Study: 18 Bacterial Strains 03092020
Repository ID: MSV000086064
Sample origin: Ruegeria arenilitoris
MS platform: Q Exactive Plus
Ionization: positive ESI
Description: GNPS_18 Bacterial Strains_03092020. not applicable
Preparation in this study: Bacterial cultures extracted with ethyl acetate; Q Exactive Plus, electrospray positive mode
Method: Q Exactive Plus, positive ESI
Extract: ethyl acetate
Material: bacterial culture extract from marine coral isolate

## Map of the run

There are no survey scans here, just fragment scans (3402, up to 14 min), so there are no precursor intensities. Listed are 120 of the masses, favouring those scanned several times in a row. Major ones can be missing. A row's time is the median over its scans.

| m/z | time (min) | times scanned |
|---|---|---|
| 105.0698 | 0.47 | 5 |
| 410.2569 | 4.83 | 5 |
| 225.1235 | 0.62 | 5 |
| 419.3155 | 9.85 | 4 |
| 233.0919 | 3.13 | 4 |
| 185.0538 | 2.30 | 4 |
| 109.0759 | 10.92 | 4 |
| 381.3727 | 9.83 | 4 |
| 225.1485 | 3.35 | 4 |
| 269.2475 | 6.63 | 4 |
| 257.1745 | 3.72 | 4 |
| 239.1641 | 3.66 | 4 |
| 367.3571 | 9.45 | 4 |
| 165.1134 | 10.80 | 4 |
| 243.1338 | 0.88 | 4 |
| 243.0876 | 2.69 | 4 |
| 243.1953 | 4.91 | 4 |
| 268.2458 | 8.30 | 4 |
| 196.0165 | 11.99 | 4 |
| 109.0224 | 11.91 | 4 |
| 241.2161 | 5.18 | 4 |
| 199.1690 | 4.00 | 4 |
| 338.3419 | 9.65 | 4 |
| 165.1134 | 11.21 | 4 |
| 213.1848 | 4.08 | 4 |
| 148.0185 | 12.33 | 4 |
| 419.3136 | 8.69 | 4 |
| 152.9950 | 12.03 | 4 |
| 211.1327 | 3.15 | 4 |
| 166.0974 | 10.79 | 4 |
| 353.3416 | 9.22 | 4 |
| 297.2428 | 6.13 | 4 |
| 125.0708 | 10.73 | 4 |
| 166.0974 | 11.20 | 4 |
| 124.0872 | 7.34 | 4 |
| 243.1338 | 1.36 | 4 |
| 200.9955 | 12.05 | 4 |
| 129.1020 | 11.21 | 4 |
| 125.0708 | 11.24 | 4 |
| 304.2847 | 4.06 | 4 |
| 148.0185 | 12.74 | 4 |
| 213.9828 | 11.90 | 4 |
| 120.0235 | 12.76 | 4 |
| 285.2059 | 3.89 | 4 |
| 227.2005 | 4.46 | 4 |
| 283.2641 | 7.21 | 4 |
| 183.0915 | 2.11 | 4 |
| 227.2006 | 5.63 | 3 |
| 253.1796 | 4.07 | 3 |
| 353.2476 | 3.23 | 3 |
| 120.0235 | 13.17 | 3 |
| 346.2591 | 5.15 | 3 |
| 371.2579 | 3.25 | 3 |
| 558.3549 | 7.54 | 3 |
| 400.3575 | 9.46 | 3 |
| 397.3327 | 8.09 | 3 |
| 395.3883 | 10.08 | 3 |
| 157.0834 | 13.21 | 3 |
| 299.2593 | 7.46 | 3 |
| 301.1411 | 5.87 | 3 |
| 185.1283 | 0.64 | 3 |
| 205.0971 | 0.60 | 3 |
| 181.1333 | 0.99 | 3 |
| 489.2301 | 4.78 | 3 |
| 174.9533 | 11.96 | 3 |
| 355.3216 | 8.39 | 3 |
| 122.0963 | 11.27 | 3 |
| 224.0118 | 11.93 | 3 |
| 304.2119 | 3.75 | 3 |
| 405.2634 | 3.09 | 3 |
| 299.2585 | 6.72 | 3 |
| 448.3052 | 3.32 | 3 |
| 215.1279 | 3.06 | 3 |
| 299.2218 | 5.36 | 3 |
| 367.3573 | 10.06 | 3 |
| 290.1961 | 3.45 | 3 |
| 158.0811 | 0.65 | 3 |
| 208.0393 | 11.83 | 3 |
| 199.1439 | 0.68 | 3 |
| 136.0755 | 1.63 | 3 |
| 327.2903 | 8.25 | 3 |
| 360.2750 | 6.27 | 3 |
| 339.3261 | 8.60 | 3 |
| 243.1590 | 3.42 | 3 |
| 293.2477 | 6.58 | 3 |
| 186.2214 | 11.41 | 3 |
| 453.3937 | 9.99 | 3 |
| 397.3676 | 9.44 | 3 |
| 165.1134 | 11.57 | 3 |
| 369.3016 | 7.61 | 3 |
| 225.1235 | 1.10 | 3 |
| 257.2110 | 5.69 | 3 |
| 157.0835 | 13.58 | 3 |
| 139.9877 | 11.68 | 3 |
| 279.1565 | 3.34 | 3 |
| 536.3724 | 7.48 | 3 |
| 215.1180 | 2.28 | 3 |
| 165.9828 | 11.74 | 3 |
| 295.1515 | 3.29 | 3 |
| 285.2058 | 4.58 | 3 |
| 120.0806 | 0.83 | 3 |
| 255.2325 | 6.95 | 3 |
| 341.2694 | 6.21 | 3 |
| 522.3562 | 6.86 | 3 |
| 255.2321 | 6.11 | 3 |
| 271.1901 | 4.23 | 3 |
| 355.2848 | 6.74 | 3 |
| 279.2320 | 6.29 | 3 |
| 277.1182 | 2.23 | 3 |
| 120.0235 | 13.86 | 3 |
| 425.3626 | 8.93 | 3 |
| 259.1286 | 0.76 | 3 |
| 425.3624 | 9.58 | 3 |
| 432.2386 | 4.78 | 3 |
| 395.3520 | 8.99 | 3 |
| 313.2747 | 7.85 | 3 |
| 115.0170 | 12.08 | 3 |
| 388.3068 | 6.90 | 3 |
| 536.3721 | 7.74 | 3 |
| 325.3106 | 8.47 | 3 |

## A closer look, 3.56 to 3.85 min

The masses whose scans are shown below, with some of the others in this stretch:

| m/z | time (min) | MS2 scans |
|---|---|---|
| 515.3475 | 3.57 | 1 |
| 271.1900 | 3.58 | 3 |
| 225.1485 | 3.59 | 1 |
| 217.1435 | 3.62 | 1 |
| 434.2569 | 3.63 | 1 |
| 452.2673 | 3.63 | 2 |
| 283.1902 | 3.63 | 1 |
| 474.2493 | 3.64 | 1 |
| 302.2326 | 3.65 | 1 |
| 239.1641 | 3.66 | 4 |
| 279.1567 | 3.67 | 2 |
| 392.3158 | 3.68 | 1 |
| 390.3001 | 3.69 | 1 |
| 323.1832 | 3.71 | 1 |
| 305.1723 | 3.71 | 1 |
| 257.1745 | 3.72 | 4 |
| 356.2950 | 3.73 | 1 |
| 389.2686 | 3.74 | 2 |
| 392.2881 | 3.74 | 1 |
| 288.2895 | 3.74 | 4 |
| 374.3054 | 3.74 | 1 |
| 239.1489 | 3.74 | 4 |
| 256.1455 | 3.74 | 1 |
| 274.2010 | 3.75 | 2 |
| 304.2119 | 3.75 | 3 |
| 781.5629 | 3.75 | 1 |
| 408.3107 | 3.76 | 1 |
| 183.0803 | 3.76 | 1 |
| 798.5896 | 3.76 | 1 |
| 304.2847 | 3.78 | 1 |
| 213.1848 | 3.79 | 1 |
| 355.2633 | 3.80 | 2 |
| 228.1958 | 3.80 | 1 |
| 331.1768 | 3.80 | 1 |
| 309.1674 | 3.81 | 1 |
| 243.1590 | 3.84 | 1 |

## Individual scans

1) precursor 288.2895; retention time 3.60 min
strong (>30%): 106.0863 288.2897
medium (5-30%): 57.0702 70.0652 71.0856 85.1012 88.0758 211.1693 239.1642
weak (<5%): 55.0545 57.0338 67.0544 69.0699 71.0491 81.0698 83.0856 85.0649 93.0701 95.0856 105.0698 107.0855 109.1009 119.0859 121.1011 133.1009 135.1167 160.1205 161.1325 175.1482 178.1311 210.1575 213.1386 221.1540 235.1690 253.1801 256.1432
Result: Ion formula probably C17H38NO2+. Confidence 0.84.
Ranked candidates for C17H34O2 [M+NH4]+: Methyl hexadecanoate, CCCCCCCCCCCCCCCC(=O)OC: 26%; FA 17:0, CCCCCCCCCCCCCCCCC(=O)O: 8%; not listed: 66%
Peak formulas, by exact mass: 57.0338: C3H5O+; 57.0702: C4H9+; 67.0544: C5H7+; 70.0652: C4H8N+; 71.0856: C5H11+; 81.0698: C6H9+; 83.0856: C6H11+; 85.0649: C5H9O+; 85.1012: C6H13+; 88.0758: C4H10NO+; 93.0701: C7H9+; 95.0856: C7H11+; 106.0863: C4H12NO2+; 109.1009: C8H13+; 121.1011: C9H13+; 135.1167: C10H15+; 288.2897: precursor

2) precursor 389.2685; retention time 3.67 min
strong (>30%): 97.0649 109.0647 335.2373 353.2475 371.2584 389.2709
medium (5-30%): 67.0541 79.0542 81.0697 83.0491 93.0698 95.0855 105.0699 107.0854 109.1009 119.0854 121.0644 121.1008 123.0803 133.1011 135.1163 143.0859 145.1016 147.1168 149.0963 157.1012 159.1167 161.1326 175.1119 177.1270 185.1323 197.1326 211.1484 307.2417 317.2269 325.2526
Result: Likely 7alpha-hydroxy-3-oxochol-4-en-24-oate, CC(CCC(=O)O)C1CCC2C3C(O)CC4=CC(=O)CCC4(C)C3CCC12C or a close isomer (C24H36O4, [M+H]+). Confidence 0.80. Class: Steroids and steroid derivatives.
Ranked candidates for C24H36O4 [M+H]+: 7alpha-hydroxy-3-oxochol-4-en-24-oate, CC(CCC(=O)O)C1CCC2C3C(O)CC4=CC(=O)CCC4(C)C3CCC12C: 43%; 6beta-Hydroxy-3-oxochol-4-en-24-oic Acid, CC(CCC(=O)O)C1CCC2C3CC(O)C4=CC(=O)CCC4(C)C3CCC12C: 5%; CC(CCC(=O)O)C1CCC2C3CCC4=CC(=O)CCC4(C)C3(O)CCC12C: 4%; not listed: 48%
Peak formulas, by exact mass: 67.0541: C5H7+; 79.0542: C6H7+; 81.0697: C6H9+; 83.0491: C5H7O+; 93.0698: C7H9+; 95.0855: C7H11+; 97.0649: C6H9O+; 105.0699: C8H9+; 107.0854: C8H11+; 109.0647: C7H9O+; 109.1009: C8H13+; 119.0854: C9H11+; 121.0644: C8H9O+; 121.1008: C9H13+; 123.0803: C8H11O+; 133.1011: C10H13+; 135.1163: C10H15+; 143.0859: C11H11+; 145.1016: C11H13+; 147.1168: C11H15+; 149.0963: C10H13O+; 157.1012: C12H13+; 159.1167: C12H15+; 161.1326: C12H17+; 175.1119: C12H15O+; 177.1270: C12H17O+; 185.1323: C14H17+; 197.1326: C15H17+; 211.1484: C16H19+; 307.2417: C23H31+; 317.2269: C24H29+; 325.2526: C23H33O+ (loss of CH2O2 + H2O); 335.2373: C24H31O+ (loss of 3 H2O); 353.2475: C24H33O2+ (loss of 2 H2O); 371.2584: C24H35O3+ (loss of H2O); 389.2709: precursor

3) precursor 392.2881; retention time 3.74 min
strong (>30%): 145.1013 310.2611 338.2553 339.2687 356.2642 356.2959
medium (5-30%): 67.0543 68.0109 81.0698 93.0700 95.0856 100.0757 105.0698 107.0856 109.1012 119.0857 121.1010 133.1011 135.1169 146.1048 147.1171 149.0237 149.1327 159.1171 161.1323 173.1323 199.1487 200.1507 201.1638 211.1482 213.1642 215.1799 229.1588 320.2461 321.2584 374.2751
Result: Ion formula C24H39O4+; adduct and structure open. What was isolated is the M+1 isotope of that ion.

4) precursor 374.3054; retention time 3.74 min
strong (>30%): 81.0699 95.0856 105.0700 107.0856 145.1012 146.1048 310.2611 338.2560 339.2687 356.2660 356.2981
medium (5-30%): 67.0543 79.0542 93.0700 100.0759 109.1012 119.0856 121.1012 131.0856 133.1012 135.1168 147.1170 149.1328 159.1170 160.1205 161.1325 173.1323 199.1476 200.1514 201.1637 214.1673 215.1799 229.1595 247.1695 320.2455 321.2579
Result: Ion formula probably C24H40NO2+. This ion alone may not settle the call. Confidence 0.88.
Peak formulas, by exact mass: 67.0543: C5H7+; 79.0542: C6H7+; 81.0699: C6H9+; 93.0700: C7H9+; 95.0856: C7H11+; 100.0759: C5H10NO+; 105.0700: C8H9+; 107.0856: C8H11+; 109.1012: C8H13+; 119.0856: C9H11+; 121.1012: C9H13+; 131.0856: C10H11+; 133.1012: C10H13+; 135.1168: C10H15+; 145.1012: C11H13+; 147.1170: C11H15+; 149.1328: C11H17+; 159.1170: C12H15+; 161.1325: C12H17+; 173.1323: C13H17+; 199.1476: C15H19+; 201.1637: C15H21+; 215.1799: C16H23+; 229.1595: C16H21O+; 247.1695: C16H23O2+; 321.2579: C24H33+ (loss of 2 H2O + NH3); 339.2687: C24H35O+ (loss of H2O + NH3)

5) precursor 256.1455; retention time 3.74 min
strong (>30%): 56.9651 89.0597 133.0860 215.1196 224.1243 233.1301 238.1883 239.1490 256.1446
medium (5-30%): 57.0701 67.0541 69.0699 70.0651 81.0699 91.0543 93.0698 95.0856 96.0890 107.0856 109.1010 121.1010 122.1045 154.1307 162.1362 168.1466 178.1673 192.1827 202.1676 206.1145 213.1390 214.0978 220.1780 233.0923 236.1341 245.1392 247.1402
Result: Mass differences fit C3H6 to 214.0978. Fragments with one fitting formula: 121.1010 C9H13+, 109.1010 C8H13+, 107.0856 C8H11+, 95.0856 C7H11+, 93.0698 C7H9+, 91.0543 C7H7+, 81.0699 C6H9+, 70.0651 C4H8N+, 69.0699 C5H9+, 67.0541 C5H7+, 57.0701 C4H9+.

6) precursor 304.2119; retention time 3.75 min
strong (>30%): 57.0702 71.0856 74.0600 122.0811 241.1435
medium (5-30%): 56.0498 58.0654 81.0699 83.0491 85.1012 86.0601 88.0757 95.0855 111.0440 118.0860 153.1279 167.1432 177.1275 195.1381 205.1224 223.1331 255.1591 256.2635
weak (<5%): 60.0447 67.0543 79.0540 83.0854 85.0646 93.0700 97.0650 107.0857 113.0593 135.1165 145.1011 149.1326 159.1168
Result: Ion formula probably C15H30NO5+. Confidence 0.82.
Peak formulas, by exact mass: 57.0702: C4H9+; 67.0543: C5H7+; 71.0856: C5H11+; 81.0699: C6H9+; 83.0491: C5H7O+; 85.1012: C6H13+; 95.0855: C7H11+; 97.0650: C6H9O+; 107.0857: C8H11+; 111.0440: C6H7O2+; 113.0593: C6H9O2+; 135.1165: C10H15+; 149.1326: C11H17+; 153.1279: C10H17O+; 159.1168: C12H15+; 167.1432: C11H19O+; 177.1275: C12H17O+; 195.1381: C12H19O2+; 205.1224: C13H17O2+; 223.1331: C13H19O3+; 241.1435: C13H21O4+; 255.1591: C14H23O4+

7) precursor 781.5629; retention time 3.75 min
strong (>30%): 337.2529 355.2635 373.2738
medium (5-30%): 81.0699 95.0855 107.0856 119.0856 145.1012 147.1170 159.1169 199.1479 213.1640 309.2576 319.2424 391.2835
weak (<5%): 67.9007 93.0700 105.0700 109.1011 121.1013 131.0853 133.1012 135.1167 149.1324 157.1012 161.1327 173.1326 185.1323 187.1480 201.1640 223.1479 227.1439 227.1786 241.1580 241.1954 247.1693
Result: Ion formula C48H77O8+; adduct and structure open. Confidence 1.00. Class: Steroids and steroid derivatives.
Peak formulas, by exact mass: 81.0699: C6H9+; 95.0855: C7H11+; 105.0700: C8H9+; 107.0856: C8H11+; 109.1011: C8H13+; 119.0856: C9H11+; 133.1012: C10H13+; 145.1012: C11H13+; 147.1170: C11H15+; 149.1324: C11H17+; 159.1169: C12H15+; 173.1326: C13H17+; 199.1479: C15H19+; 213.1640: C16H21+; 309.2576: C23H33+; 319.2424: C24H31+; 337.2529: C24H33O+; 355.2635: C24H35O2+; 373.2738: C24H37O3+; 391.2835: C24H39O4+

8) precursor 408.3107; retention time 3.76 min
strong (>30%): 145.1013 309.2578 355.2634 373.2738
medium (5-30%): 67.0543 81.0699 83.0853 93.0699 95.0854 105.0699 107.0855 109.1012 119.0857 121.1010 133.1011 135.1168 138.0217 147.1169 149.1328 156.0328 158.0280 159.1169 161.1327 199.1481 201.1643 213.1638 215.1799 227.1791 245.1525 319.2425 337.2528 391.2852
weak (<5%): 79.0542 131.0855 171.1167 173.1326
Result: [M+NH4]+ of 12-Ketolithocholic acid (C24H38O4); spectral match. CC(CCC(=O)O)C1CCC2C3CCC4CC(O)CCC4(C)C3CC(=O)C12C.
Peak formulas, by exact mass: 67.0543: C5H7+; 79.0542: C6H7+; 81.0699: C6H9+; 83.0853: C6H11+; 93.0699: C7H9+; 95.0854: C7H11+; 105.0699: C8H9+; 107.0855: C8H11+; 109.1012: C8H13+; 119.0857: C9H11+; 121.1010: C9H13+; 131.0855: C10H11+; 133.1011: C10H13+; 135.1168: C10H15+; 145.1013: C11H13+; 147.1169: C11H15+; 149.1328: C11H17+; 159.1169: C12H15+; 161.1327: C12H17+; 171.1167: C13H15+; 173.1326: C13H17+; 199.1481: C15H19+; 201.1643: C15H21+; 213.1638: C16H21+; 215.1799: C16H23+; 309.2578: C23H33+; 337.2528: C24H33O+; 355.2634: C24H35O2+ (loss of 2 H2O + NH3); 373.2738: C24H37O3+ (loss of H2O + NH3); 391.2852: C24H39O4+ (loss of NH3)

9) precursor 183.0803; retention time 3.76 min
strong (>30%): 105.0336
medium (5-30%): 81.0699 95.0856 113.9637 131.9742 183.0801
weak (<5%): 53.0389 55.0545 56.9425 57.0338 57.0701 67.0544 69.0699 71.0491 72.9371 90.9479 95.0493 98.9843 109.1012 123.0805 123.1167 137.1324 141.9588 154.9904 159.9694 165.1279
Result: Likely Benzophenone, O=C(c1ccccc1)c1ccccc1 (C13H10O, [M+H]+). Confidence 0.73. Class: Benzene and substituted derivatives.
Ranked candidates for C13H10O [M+H]+: Benzophenone, O=C(c1ccccc1)c1ccccc1: 73%; C=C1C=CC=C1C(=O)c1ccccc1 (in silico): 4%; not listed: 23%
Peak formulas, by exact mass: 95.0493: C6H7O+ (loss of C7H4); 105.0336: C7H5O+ benzoyl; 183.0801: precursor

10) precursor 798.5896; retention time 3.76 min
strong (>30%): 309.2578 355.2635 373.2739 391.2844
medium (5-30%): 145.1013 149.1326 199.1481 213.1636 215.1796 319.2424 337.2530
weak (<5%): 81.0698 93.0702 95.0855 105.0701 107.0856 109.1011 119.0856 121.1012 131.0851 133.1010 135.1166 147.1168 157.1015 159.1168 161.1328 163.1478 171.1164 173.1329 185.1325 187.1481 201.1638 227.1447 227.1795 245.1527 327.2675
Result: Comes out with scan 8, and together they fit one molecule, C24H38O4, as [M+NH4]+ there and [2M+NH4]+ here. Likely 12-Ketolithocholic acid, CC(CCC(=O)O)C1CCC2C3CCC4CC(O)CCC4(C)C3CC(=O)C12C or a close isomer (C24H38O4, [2M+NH4]+). Confidence 0.78. Class: Steroids and steroid derivatives. This ion alone may not settle the call.
Peak formulas, by exact mass: 107.0856: C8H11+; 109.1011: C8H13+; 145.1013: C11H13+; 147.1168: C11H15+; 149.1326: C11H17+; 159.1168: C12H15+; 199.1481: C15H19+; 213.1636: C16H21+; 215.1796: C16H23+; 309.2578: C23H33+; 319.2424: C24H31+; 337.2530: C24H33O+; 355.2635: C24H35O2+; 373.2739: C24H37O3+; 391.2844: C24H39O4+

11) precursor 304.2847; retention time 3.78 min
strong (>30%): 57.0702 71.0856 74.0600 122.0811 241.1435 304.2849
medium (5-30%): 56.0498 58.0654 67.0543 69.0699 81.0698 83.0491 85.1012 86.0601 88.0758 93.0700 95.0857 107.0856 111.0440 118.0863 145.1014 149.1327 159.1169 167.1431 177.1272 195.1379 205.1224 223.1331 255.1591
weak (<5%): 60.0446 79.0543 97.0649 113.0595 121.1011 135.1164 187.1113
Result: Ion formula probably C17H38NO3+. Confidence 0.67.
Ranked candidates for C17H37NO3 [M+H]+: N,N-bis(2-hydroxyethyl)tridecan-1-amine oxide, CCCCCCCCCCCCC[N+]([O-])(CCO)CCO: 21%; not listed: 79%
Peak formulas, by exact mass: 56.0498: C3H6N+; 57.0702: C4H9+; 58.0654: C3H8N+; 60.0446: C2H6NO+; 67.0543: C5H7+; 69.0699: C5H9+; 71.0856: C5H11+; 74.0600: C3H8NO+; 79.0543: C6H7+; 81.0698: C6H9+; 83.0491: C5H7O+; 85.1012: C6H13+; 86.0601: C4H8NO+; 88.0758: C4H10NO+; 93.0700: C7H9+; 95.0857: C7H11+; 97.0649: C6H9O+; 107.0856: C8H11+; 113.0595: C6H9O2+; 118.0863: C5H12NO2+; 121.1011: C9H13+; 122.0811: C4H12NO3+; 135.1164: C10H15+; 149.1327: C11H17+; 167.1431: C11H19O+; 304.2849: precursor

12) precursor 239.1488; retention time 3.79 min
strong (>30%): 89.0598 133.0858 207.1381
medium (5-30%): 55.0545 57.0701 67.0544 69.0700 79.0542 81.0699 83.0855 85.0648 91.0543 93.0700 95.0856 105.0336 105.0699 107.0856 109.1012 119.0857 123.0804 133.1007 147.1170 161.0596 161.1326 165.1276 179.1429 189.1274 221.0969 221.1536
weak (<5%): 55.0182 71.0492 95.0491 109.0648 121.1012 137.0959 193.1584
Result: Ion formula probably C10H23O6+. Confidence 0.72.
Ranked candidates for C10H22O6 [M+H]+: pentaethylene glycol, OCCOCCOCCOCCOCCO: 34%; OCCOCC(COCCO)COCCO: 4%; not listed: 62%
Peak formulas, by exact mass: 55.0545: C4H7+; 57.0701: C4H9+; 67.0544: C5H7+; 69.0700: C5H9+; 79.0542: C6H7+; 81.0699: C6H9+; 83.0855: C6H11+; 85.0648: C5H9O+; 89.0598: C4H9O2+; 91.0543: C7H7+; 93.0700: C7H9+; 95.0856: C7H11+; 105.0336: C7H5O+; 105.0699: C8H9+; 107.0856: C8H11+; 109.0648: C7H9O+; 109.1012: C8H13+; 119.0857: C9H11+; 121.1012: C9H13+; 123.0804: C8H11O+; 133.0858: C6H13O3+; 137.0959: C9H13O+

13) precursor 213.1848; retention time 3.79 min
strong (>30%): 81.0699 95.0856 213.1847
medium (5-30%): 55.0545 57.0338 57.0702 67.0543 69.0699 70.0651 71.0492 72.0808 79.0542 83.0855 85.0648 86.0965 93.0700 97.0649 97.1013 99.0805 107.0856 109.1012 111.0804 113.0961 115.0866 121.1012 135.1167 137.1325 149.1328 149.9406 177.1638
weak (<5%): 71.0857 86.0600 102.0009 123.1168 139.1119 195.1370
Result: Ion C13H25O2+, likely [M+H]+ of C13H24O2; structure open. Confidence 0.90.
Peak formulas, by exact mass: 55.0545: C4H7+; 57.0338: C3H5O+; 57.0702: C4H9+; 67.0543: C5H7+; 69.0699: C5H9+; 71.0492: C4H7O+; 71.0857: C5H11+; 79.0542: C6H7+; 81.0699: C6H9+; 83.0855: C6H11+; 85.0648: C5H9O+; 93.0700: C7H9+; 95.0856: C7H11+; 97.0649: C6H9O+; 97.1013: C7H13+; 99.0805: C6H11O+; 107.0856: C8H11+; 109.1012: C8H13+; 111.0804: C7H11O+; 113.0961: C7H13O+; 123.1168: C9H15+ (loss of C4H10O2); 135.1167: C10H15+; 137.1325: C10H17+ (loss of C3H8O2); 139.1119: C9H15O+ (loss of C4H10O); 149.1328: C11H17+; 177.1638: C13H21+ (loss of 2 H2O); 213.1847: precursor

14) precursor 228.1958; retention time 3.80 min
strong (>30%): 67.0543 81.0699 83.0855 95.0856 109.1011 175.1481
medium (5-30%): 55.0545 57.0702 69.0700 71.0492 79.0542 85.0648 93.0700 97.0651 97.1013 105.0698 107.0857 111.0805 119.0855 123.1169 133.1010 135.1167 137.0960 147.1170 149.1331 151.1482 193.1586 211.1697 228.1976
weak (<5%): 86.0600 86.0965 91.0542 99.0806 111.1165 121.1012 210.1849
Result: Ion formula C13H26NO2+; adduct and structure open. Confidence 1.00.
Peak formulas, by exact mass: 55.0545: C4H7+; 57.0702: C4H9+; 67.0543: C5H7+; 69.0700: C5H9+; 71.0492: C4H7O+; 79.0542: C6H7+; 81.0699: C6H9+; 83.0855: C6H11+; 85.0648: C5H9O+; 86.0600: C4H8NO+; 86.0965: C5H12N+; 91.0542: C7H7+; 93.0700: C7H9+; 95.0856: C7H11+; 97.0651: C6H9O+; 97.1013: C7H13+; 105.0698: C8H9+; 107.0857: C8H11+; 109.1011: C8H13+; 111.0805: C7H11O+; 119.0855: C9H11+; 121.1012: C9H13+; 123.1169: C9H15+; 133.1010: C10H13+; 135.1167: C10H15+; 147.1170: C11H15+; 149.1331: C11H17+; 151.1482: C11H19+ (loss of C2H7NO2); 175.1481: C13H19+ (loss of 2 H2O + NH3); 193.1586: C13H21O+ (loss of H2O + NH3); 211.1697: C13H23O2+ (loss of NH3); 228.1976: precursor

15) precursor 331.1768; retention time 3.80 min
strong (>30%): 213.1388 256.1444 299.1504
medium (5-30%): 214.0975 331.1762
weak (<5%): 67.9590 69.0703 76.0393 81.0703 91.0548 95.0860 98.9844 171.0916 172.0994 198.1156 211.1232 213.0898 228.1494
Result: Mass differences fit CH4O to 299.1504, C2H5NO2 to 256.1444. Ranked ion formulas (unconfirmed): C17H23N4O3+ 0.81. The first would be C17H22N4O3 as [M+H]+. If C17H23N4O3+: assigned ions: 299.1504 C16H19N4O2+, 256.1444 C15H18N3O+, 214.0975 C12H12N3O+, 213.1388 C14H17N2+.

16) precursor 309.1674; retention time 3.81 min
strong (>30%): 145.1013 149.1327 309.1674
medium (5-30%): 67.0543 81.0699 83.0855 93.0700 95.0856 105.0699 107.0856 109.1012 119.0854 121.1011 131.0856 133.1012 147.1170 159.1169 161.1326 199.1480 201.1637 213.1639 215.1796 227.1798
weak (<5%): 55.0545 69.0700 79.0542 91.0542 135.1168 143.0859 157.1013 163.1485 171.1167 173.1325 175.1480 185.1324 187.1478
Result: Ion C15H26NaO5+, likely [M+Na]+ of C15H26O5; structure open. Confidence 0.85.
Peak formulas, by exact mass: 67.0543: C5H7+; 69.0700: C5H9+; 79.0542: C6H7+; 81.0699: C6H9+; 83.0855: C6H11+; 93.0700: C7H9+; 95.0856: C7H11+; 105.0699: C8H9+; 107.0856: C8H11+; 109.1012: C8H13+; 119.0854: C9H11+; 121.1011: C9H13+; 131.0856: C10H11+; 133.1012: C10H13+; 145.1013: C11H13+; 147.1170: C11H15+; 149.1327: C11H17+; 157.1013: C12H13+; 159.1169: C12H15+; 161.1326: C12H17+; 173.1325: C13H17+; 309.1674: precursor

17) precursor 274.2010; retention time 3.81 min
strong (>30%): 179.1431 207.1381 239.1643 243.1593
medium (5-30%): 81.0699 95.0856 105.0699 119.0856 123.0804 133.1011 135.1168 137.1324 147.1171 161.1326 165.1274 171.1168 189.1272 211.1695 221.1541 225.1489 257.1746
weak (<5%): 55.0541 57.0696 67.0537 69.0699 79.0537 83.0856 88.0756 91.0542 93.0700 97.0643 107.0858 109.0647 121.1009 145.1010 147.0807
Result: Ion formula C14H28NO4+; adduct and structure open. Confidence 1.00.
Peak formulas, by exact mass: 81.0699: C6H9+; 83.0856: C6H11+; 93.0700: C7H9+; 95.0856: C7H11+; 105.0699: C8H9+; 107.0858: C8H11+; 119.0856: C9H11+; 121.1009: C9H13+; 123.0804: C8H11O+; 133.1011: C10H13+; 135.1168: C10H15+; 137.1324: C10H17+; 147.1171: C11H15+; 161.1326: C12H17+; 165.1274: C11H17O+; 171.1168: C13H15+; 179.1431: C12H19O+; 189.1272: C13H17O+; 207.1381: C13H19O2+; 211.1695: C13H23O2+ (loss of CH5NO2); 221.1541: C14H21O2+ (loss of 2 H2O + NH3); 225.1489: C13H21O3+; 239.1643: C14H23O3+ (loss of H2O + NH3); 243.1593: C13H23O4+ (loss of CH5N); 257.1746: C14H25O4+ (loss of NH3)

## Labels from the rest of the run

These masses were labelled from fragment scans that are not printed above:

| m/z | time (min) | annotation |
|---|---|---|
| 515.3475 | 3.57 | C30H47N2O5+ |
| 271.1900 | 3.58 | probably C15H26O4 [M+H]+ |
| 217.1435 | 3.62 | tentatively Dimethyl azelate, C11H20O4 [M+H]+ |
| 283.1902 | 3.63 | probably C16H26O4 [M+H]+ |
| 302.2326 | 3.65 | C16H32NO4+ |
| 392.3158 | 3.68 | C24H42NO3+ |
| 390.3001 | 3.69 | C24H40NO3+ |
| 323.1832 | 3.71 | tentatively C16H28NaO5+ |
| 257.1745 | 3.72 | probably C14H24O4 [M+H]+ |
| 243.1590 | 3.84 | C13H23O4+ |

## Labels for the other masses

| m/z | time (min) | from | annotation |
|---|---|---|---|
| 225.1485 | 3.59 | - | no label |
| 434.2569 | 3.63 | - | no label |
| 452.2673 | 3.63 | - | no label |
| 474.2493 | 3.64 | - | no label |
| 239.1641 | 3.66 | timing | probably [M+H-H2O]+ of the molecule that gives 257.1745 (C14H24O4) |
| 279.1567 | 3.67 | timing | probably [M+Na]+ of the molecule that gives 257.1745 (C14H24O4) |
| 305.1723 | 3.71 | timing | probably [M+Na]+ of the molecule that gives 283.1902 (C16H26O4) |
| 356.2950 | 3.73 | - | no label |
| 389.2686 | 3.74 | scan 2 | likely 7alpha-hydroxy-3-oxochol-4-en-24-oate or an isomer, C24H36O4 [M+H]+ |
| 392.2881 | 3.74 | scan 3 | perhaps an isotope peak of C24H39O4+ |
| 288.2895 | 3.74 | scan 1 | tentatively C17H38NO2+ |
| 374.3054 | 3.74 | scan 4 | tentatively C24H40NO2+ |
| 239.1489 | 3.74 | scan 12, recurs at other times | tentatively C10H23O6+ (perhaps background, or a peak's tail) |
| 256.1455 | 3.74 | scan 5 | no label |
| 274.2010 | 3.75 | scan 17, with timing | probably [M+NH4]+ of the molecule that gives 257.1745 (C14H24O4) |
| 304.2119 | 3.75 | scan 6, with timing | probably [M+NH4]+ of the molecule that gives 309.1674 (C15H26O5) |
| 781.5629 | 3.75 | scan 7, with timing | probably [2M+H]+ of the molecule that gives 408.3107 (putatively 12-Ketolithocholic acid) |
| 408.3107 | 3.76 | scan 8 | putatively 12-Ketolithocholic acid, C24H38O4 [M+NH4]+ |
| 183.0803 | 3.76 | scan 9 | likely Benzophenone, C13H10O [M+H]+, usually a lab contaminant |
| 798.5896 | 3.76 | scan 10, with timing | probably [2M+NH4]+ of the molecule that gives 408.3107 (putatively 12-Ketolithocholic acid) |
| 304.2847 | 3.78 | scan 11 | tentatively C17H38NO3+ |
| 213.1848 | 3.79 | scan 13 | probably C13H24O2 [M+H]+ |
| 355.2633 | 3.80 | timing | probably [M+H-2H2O]+ of the molecule that gives 408.3107 (putatively 12-Ketolithocholic acid) |
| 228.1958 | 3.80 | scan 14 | C13H26NO2+ |
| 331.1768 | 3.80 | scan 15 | no label |
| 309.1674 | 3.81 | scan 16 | probably C15H26O5 [M+Na]+ |

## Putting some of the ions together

- At 3.63 min, 2 masses probably come from one molecule, C16H26O4: 283.1902 [M+H]+ and 305.1723 [M+Na]+.
- At 3.72 min, 4 masses probably come from one molecule, C14H24O4: 257.1745 [M+H]+, 279.1567 [M+Na]+, 274.2010 [M+NH4]+ and 239.1641 [M+H-H2O]+.
- At 3.76 min, 4 masses probably come from one molecule, putatively 12-Ketolithocholic acid (C24H38O4): 408.3107 [M+NH4]+, 355.2633 [M+H-2H2O]+, 781.5629 [2M+H]+ and 798.5896 [2M+NH4]+.
- At 3.81 min, 2 masses probably come from one molecule, C15H26O5: 309.1674 [M+Na]+ and 304.2119 [M+NH4]+.